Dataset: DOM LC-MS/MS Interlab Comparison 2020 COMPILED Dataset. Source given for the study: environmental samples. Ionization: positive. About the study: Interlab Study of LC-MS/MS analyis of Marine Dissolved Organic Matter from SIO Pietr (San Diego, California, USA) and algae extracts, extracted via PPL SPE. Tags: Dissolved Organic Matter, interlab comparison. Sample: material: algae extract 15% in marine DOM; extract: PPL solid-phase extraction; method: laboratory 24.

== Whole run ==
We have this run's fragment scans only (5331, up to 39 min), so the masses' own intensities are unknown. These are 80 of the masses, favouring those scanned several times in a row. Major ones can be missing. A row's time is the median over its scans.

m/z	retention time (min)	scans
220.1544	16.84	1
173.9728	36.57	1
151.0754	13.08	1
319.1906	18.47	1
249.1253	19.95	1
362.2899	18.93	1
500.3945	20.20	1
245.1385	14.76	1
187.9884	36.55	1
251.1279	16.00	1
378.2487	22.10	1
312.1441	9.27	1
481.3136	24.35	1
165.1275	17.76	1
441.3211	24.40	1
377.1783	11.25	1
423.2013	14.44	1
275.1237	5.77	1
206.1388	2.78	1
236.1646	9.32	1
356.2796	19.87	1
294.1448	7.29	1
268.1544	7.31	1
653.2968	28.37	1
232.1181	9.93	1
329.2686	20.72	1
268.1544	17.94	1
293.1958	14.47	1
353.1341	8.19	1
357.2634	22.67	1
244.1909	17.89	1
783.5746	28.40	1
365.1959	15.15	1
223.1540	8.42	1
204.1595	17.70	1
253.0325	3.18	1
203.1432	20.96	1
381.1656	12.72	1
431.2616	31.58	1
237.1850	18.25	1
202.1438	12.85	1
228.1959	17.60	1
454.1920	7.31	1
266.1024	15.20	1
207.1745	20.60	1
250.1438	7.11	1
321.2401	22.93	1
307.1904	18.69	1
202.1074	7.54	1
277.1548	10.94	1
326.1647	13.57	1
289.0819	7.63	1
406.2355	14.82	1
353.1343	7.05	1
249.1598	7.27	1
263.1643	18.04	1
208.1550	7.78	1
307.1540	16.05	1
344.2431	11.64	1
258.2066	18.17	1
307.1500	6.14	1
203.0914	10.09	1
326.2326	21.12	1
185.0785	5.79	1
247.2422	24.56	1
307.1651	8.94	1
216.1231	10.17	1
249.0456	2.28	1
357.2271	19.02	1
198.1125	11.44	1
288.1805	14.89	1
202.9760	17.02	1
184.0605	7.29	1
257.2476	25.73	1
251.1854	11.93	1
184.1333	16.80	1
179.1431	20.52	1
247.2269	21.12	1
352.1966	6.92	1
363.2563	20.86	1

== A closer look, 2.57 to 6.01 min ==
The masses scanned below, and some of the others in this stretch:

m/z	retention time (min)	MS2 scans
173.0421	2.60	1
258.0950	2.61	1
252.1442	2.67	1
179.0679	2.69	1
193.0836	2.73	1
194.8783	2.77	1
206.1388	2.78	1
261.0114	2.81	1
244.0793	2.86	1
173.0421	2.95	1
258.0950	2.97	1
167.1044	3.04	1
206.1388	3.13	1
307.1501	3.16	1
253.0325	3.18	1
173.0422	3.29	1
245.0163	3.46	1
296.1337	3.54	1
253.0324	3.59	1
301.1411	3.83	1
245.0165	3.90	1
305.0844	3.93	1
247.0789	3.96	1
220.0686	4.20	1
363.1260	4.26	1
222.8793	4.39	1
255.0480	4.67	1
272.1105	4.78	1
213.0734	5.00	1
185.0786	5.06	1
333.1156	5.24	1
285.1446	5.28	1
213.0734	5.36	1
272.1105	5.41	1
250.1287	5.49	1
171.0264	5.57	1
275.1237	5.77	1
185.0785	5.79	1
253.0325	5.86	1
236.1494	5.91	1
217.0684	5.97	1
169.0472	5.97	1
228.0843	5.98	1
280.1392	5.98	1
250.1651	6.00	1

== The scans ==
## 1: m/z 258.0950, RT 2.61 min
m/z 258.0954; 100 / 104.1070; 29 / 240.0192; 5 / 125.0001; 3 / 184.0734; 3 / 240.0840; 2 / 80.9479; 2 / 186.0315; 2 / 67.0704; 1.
Ion formula C9H17NNaO6+; adduct and structure open. This ion alone may not settle the call. (p = 0.93).
Peaks: m/z 258.0954 C9H17NNaO6+ (precursor); m/z 240.0840 C9H15NNaO5+ loss of H2O; m/z 104.1070 C5H14NO+ loss of C4H3NaO5

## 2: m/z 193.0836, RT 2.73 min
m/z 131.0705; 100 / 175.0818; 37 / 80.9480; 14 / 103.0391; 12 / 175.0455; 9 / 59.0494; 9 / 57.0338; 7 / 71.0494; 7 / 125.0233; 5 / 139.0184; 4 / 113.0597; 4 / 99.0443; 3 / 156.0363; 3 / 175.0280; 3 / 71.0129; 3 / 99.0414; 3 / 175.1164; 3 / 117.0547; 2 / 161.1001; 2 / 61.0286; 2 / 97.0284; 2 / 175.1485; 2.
Small ions: 131.0705 C6H11O3+, 103.0391 C4H7O3+, 71.0494 C4H7O+, 59.0494 C3H7O+, 57.0338 C3H5O+.

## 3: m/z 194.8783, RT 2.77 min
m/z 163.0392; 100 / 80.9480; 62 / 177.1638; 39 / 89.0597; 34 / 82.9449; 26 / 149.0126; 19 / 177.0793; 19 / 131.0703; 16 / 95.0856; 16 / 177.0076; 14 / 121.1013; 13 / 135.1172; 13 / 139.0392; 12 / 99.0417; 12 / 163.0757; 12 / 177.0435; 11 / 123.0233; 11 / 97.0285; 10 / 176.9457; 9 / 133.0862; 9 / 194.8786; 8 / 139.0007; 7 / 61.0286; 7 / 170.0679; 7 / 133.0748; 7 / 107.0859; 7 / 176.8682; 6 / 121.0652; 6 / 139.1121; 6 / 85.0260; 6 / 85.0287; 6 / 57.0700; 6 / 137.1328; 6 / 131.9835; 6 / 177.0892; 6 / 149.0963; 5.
Unknown.

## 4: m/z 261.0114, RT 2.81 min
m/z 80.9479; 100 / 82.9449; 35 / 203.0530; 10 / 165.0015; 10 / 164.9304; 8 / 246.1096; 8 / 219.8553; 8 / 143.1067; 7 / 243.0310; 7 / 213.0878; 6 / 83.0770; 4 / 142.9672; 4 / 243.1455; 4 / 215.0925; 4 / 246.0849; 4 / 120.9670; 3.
Neutral losses: C6H12O6 to 80.9479.

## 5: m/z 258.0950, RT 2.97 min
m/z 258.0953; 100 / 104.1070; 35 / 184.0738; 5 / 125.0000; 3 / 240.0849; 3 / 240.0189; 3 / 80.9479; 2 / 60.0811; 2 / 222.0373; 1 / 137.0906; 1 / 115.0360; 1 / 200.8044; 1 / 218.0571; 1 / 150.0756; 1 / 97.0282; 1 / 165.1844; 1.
Ion formula C9H17NNaO6+; adduct and structure open. This ion alone may not settle the call. (p = 0.95).
Peaks: m/z 258.0953 C9H17NNaO6+ (precursor); m/z 240.0849 C9H15NNaO5+ loss of H2O; m/z 104.1070 C5H14NO+ loss of C4H3NaO5; m/z 60.0811 C3H10N+ loss of C6H7NaO6

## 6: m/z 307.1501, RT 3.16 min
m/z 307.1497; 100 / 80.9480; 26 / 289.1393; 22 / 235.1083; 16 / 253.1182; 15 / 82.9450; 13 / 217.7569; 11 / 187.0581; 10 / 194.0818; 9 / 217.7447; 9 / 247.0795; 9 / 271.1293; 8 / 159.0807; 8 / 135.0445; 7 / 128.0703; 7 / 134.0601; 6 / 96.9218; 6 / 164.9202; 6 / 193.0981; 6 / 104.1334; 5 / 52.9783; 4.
Neutral losses: H2O to 289.1393, 2 H2O to 271.1293, 3 H2O to 253.1182. Small ions: 128.0703 C6H10NO2+.

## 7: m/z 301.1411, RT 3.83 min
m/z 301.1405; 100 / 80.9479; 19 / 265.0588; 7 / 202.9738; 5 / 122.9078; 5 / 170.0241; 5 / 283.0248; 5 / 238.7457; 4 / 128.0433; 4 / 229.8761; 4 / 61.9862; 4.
Tentative composition C16H22NaO4+.

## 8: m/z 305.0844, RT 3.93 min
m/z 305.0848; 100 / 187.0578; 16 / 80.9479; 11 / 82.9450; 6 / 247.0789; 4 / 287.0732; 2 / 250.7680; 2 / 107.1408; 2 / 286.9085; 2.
Likely formula C10H18O9 ([M+Na]+, ion C10H18NaO9+). (p = 0.91).
Peaks: m/z 305.0848 C10H18NaO9+ (precursor); m/z 287.0732 C10H16NaO8+ loss of H2O; m/z 247.0789 C8H16NaO7+ loss of C2H2O2; m/z 187.0578 C6H12NaO5+ loss of C4H6O4

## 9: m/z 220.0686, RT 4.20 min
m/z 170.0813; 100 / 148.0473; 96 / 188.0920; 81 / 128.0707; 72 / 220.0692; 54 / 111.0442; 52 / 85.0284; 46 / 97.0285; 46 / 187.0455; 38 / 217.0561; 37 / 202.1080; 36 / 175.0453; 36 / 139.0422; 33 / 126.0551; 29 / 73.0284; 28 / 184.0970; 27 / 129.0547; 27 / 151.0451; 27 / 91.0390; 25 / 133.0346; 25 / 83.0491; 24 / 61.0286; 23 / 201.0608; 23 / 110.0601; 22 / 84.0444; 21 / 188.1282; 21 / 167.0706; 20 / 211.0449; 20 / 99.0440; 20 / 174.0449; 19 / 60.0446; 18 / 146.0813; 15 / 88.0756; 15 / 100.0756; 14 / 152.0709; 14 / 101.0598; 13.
Small ions: 152.0709 C8H10NO2+, 146.0813 C6H12NO3+, 129.0547 C6H9O3+, 128.0707 C6H10NO2+, 126.0551 C6H8NO2+, 111.0442 C6H7O2+, 110.0601 C6H8NO+, 101.0598 C5H9O2+, 100.0756 C5H10NO+, 99.0440 C5H7O2+, 97.0285 C5H5O2+, 91.0390 C3H7O3+, 88.0756 C4H10NO+, 85.0284 C4H5O2+, 84.0444 C4H6NO+, 83.0491 C5H7O+, 73.0284 C3H5O2+, 61.0286 C2H5O2+, 60.0446 C2H6NO+. Often a marker: 84.0444 (glutamate or glutamine fragment); isomers are possible.

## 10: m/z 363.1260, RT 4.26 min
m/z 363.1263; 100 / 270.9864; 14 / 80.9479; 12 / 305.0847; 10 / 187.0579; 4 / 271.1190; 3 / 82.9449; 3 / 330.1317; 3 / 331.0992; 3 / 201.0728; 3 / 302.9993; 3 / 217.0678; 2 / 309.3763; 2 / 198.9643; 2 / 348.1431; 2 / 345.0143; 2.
Likely formula C13H24O10 ([M+Na]+, ion C13H24NaO10+).

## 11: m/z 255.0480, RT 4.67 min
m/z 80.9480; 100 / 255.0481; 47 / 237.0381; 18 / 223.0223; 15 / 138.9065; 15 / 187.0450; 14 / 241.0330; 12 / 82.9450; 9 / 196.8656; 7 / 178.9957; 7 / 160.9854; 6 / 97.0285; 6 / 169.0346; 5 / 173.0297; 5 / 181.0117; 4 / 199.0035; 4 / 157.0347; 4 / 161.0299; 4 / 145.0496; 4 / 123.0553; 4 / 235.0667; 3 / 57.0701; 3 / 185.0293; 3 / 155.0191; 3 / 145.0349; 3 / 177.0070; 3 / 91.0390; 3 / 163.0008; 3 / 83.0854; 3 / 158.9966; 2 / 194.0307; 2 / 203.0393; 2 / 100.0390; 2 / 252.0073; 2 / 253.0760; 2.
Neutral losses: H2O to 237.0381, CH4O to 223.0223. Small ions: 97.0285 C5H5O2+.

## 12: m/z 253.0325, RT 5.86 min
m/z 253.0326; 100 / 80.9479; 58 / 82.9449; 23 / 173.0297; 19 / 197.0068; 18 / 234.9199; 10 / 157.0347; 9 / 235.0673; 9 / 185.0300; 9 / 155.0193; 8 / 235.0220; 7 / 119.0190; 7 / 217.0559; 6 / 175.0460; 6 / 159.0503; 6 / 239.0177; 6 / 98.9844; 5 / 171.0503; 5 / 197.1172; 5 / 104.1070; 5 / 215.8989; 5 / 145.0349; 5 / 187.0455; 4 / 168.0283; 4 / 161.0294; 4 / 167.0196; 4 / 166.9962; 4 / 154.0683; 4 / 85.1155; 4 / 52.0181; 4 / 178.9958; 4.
Neutral losses: H2O to 235.0220, HCl to 217.0559. Small ions: 52.0181 C3H2N+.

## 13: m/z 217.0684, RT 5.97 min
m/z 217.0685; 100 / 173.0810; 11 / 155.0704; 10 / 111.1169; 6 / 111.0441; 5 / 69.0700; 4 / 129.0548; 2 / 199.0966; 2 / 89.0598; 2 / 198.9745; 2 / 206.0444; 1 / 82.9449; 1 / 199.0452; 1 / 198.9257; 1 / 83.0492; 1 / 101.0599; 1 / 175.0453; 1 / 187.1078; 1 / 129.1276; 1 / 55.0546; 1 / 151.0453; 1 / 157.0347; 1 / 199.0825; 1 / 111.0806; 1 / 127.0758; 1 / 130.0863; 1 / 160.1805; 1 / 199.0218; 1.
Tentative composition C7H14NaO6+. The call may need more than this one scan.

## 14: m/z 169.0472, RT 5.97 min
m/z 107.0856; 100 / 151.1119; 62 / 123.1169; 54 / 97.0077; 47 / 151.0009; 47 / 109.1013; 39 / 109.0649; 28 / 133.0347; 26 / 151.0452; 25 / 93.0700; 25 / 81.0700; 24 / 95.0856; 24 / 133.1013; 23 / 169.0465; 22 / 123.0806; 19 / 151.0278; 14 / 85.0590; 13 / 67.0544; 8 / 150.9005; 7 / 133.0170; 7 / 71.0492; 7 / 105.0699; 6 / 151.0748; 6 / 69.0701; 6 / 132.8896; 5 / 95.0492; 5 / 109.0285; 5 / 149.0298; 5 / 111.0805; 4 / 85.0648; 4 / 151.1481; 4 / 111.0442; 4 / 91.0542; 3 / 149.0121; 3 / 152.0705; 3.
Tentative composition C6H10NaO4+. Much of the strong signal is not assigned to this ion.

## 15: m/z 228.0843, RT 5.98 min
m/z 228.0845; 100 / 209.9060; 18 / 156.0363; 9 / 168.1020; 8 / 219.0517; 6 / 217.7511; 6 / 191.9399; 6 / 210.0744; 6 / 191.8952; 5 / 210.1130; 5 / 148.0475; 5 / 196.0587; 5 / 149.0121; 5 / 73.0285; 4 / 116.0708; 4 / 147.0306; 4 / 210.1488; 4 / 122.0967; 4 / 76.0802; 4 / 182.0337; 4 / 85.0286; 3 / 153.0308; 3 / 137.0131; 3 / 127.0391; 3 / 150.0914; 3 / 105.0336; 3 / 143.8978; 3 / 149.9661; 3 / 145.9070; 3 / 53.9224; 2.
Tentative composition C8H15NNaO5+. The call may need more than this one scan.

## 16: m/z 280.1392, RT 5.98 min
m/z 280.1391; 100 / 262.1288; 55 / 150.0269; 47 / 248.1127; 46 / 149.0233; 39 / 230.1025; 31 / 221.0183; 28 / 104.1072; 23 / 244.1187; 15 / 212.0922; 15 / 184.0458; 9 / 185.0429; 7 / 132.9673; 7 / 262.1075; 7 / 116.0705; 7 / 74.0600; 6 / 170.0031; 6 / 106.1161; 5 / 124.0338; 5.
Likely formula C11H21NO7 ([M+H]+, ion C11H22NO7+). (p = 0.70).
Peaks: m/z 280.1391 C11H22NO7+ (precursor); m/z 262.1288 C11H20NO6+ loss of H2O; m/z 248.1127 C10H18NO6+ loss of CH4O; m/z 244.1187 C11H18NO5+ loss of 2 H2O; m/z 230.1025 C10H16NO5+; m/z 212.0922 C10H14NO4+; m/z 184.0458 C4H10NO7+ loss of C7H12; m/z 149.0233 C8H5O3+; m/z 116.0705 C5H10NO2+ loss of C6H12O5; m/z 104.1072 C5H14NO+ loss of C6H8O6; m/z 74.0600 C3H8NO+

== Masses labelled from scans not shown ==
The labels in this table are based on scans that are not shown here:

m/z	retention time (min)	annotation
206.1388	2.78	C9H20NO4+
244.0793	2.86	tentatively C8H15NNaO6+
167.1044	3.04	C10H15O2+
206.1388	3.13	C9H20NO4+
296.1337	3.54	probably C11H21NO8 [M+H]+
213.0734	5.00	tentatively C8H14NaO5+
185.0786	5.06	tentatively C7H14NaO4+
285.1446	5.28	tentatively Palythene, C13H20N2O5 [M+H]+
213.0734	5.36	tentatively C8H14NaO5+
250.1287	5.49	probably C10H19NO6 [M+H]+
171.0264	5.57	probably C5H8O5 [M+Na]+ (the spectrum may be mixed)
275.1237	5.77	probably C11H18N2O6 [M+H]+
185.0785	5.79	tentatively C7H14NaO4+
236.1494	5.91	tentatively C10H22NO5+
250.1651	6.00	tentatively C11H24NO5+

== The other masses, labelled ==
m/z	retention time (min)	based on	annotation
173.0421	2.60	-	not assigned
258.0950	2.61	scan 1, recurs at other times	probably C9H17NNaO6+ (perhaps background, or a peak's tail)
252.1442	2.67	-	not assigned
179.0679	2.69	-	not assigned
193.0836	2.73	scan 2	not assigned
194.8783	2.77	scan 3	not assigned
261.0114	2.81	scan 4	not assigned
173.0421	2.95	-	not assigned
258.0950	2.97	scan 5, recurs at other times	probably C9H17NNaO6+ (perhaps background, or a peak's tail)
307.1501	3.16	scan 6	not assigned
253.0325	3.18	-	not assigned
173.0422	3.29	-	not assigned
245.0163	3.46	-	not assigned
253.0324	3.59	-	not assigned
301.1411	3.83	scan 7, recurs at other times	tentatively C16H22NaO4+ (perhaps background, or a peak's tail)
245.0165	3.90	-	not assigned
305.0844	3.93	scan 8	probably C10H18O9 [M+Na]+
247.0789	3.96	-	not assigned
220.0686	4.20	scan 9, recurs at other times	not assigned (perhaps background, or a peak's tail)
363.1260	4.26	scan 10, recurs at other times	probably C13H24O10 [M+Na]+ (perhaps background, or a peak's tail)
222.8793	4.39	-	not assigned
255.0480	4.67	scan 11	not assigned
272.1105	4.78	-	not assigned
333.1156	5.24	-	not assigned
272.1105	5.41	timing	probably [M+Na]+ of the molecule that gives 250.1287 (C10H19NO6)
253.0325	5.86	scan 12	not assigned
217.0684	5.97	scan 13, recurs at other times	tentatively C7H14NaO6+ (perhaps background, or a peak's tail)
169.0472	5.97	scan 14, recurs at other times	tentatively C6H10NaO4+ (the spectrum may be mixed) (perhaps background, or a peak's tail)
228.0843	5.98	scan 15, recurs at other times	tentatively C8H15NNaO5+ (perhaps background, or a peak's tail)
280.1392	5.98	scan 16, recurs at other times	probably C11H21NO7 [M+H]+ (perhaps background, or a peak's tail)

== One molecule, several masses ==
- At 5.49 min, 2 masses probably come from one molecule, C10H19NO6: 250.1287 [M+H]+ and 272.1105 [M+Na]+.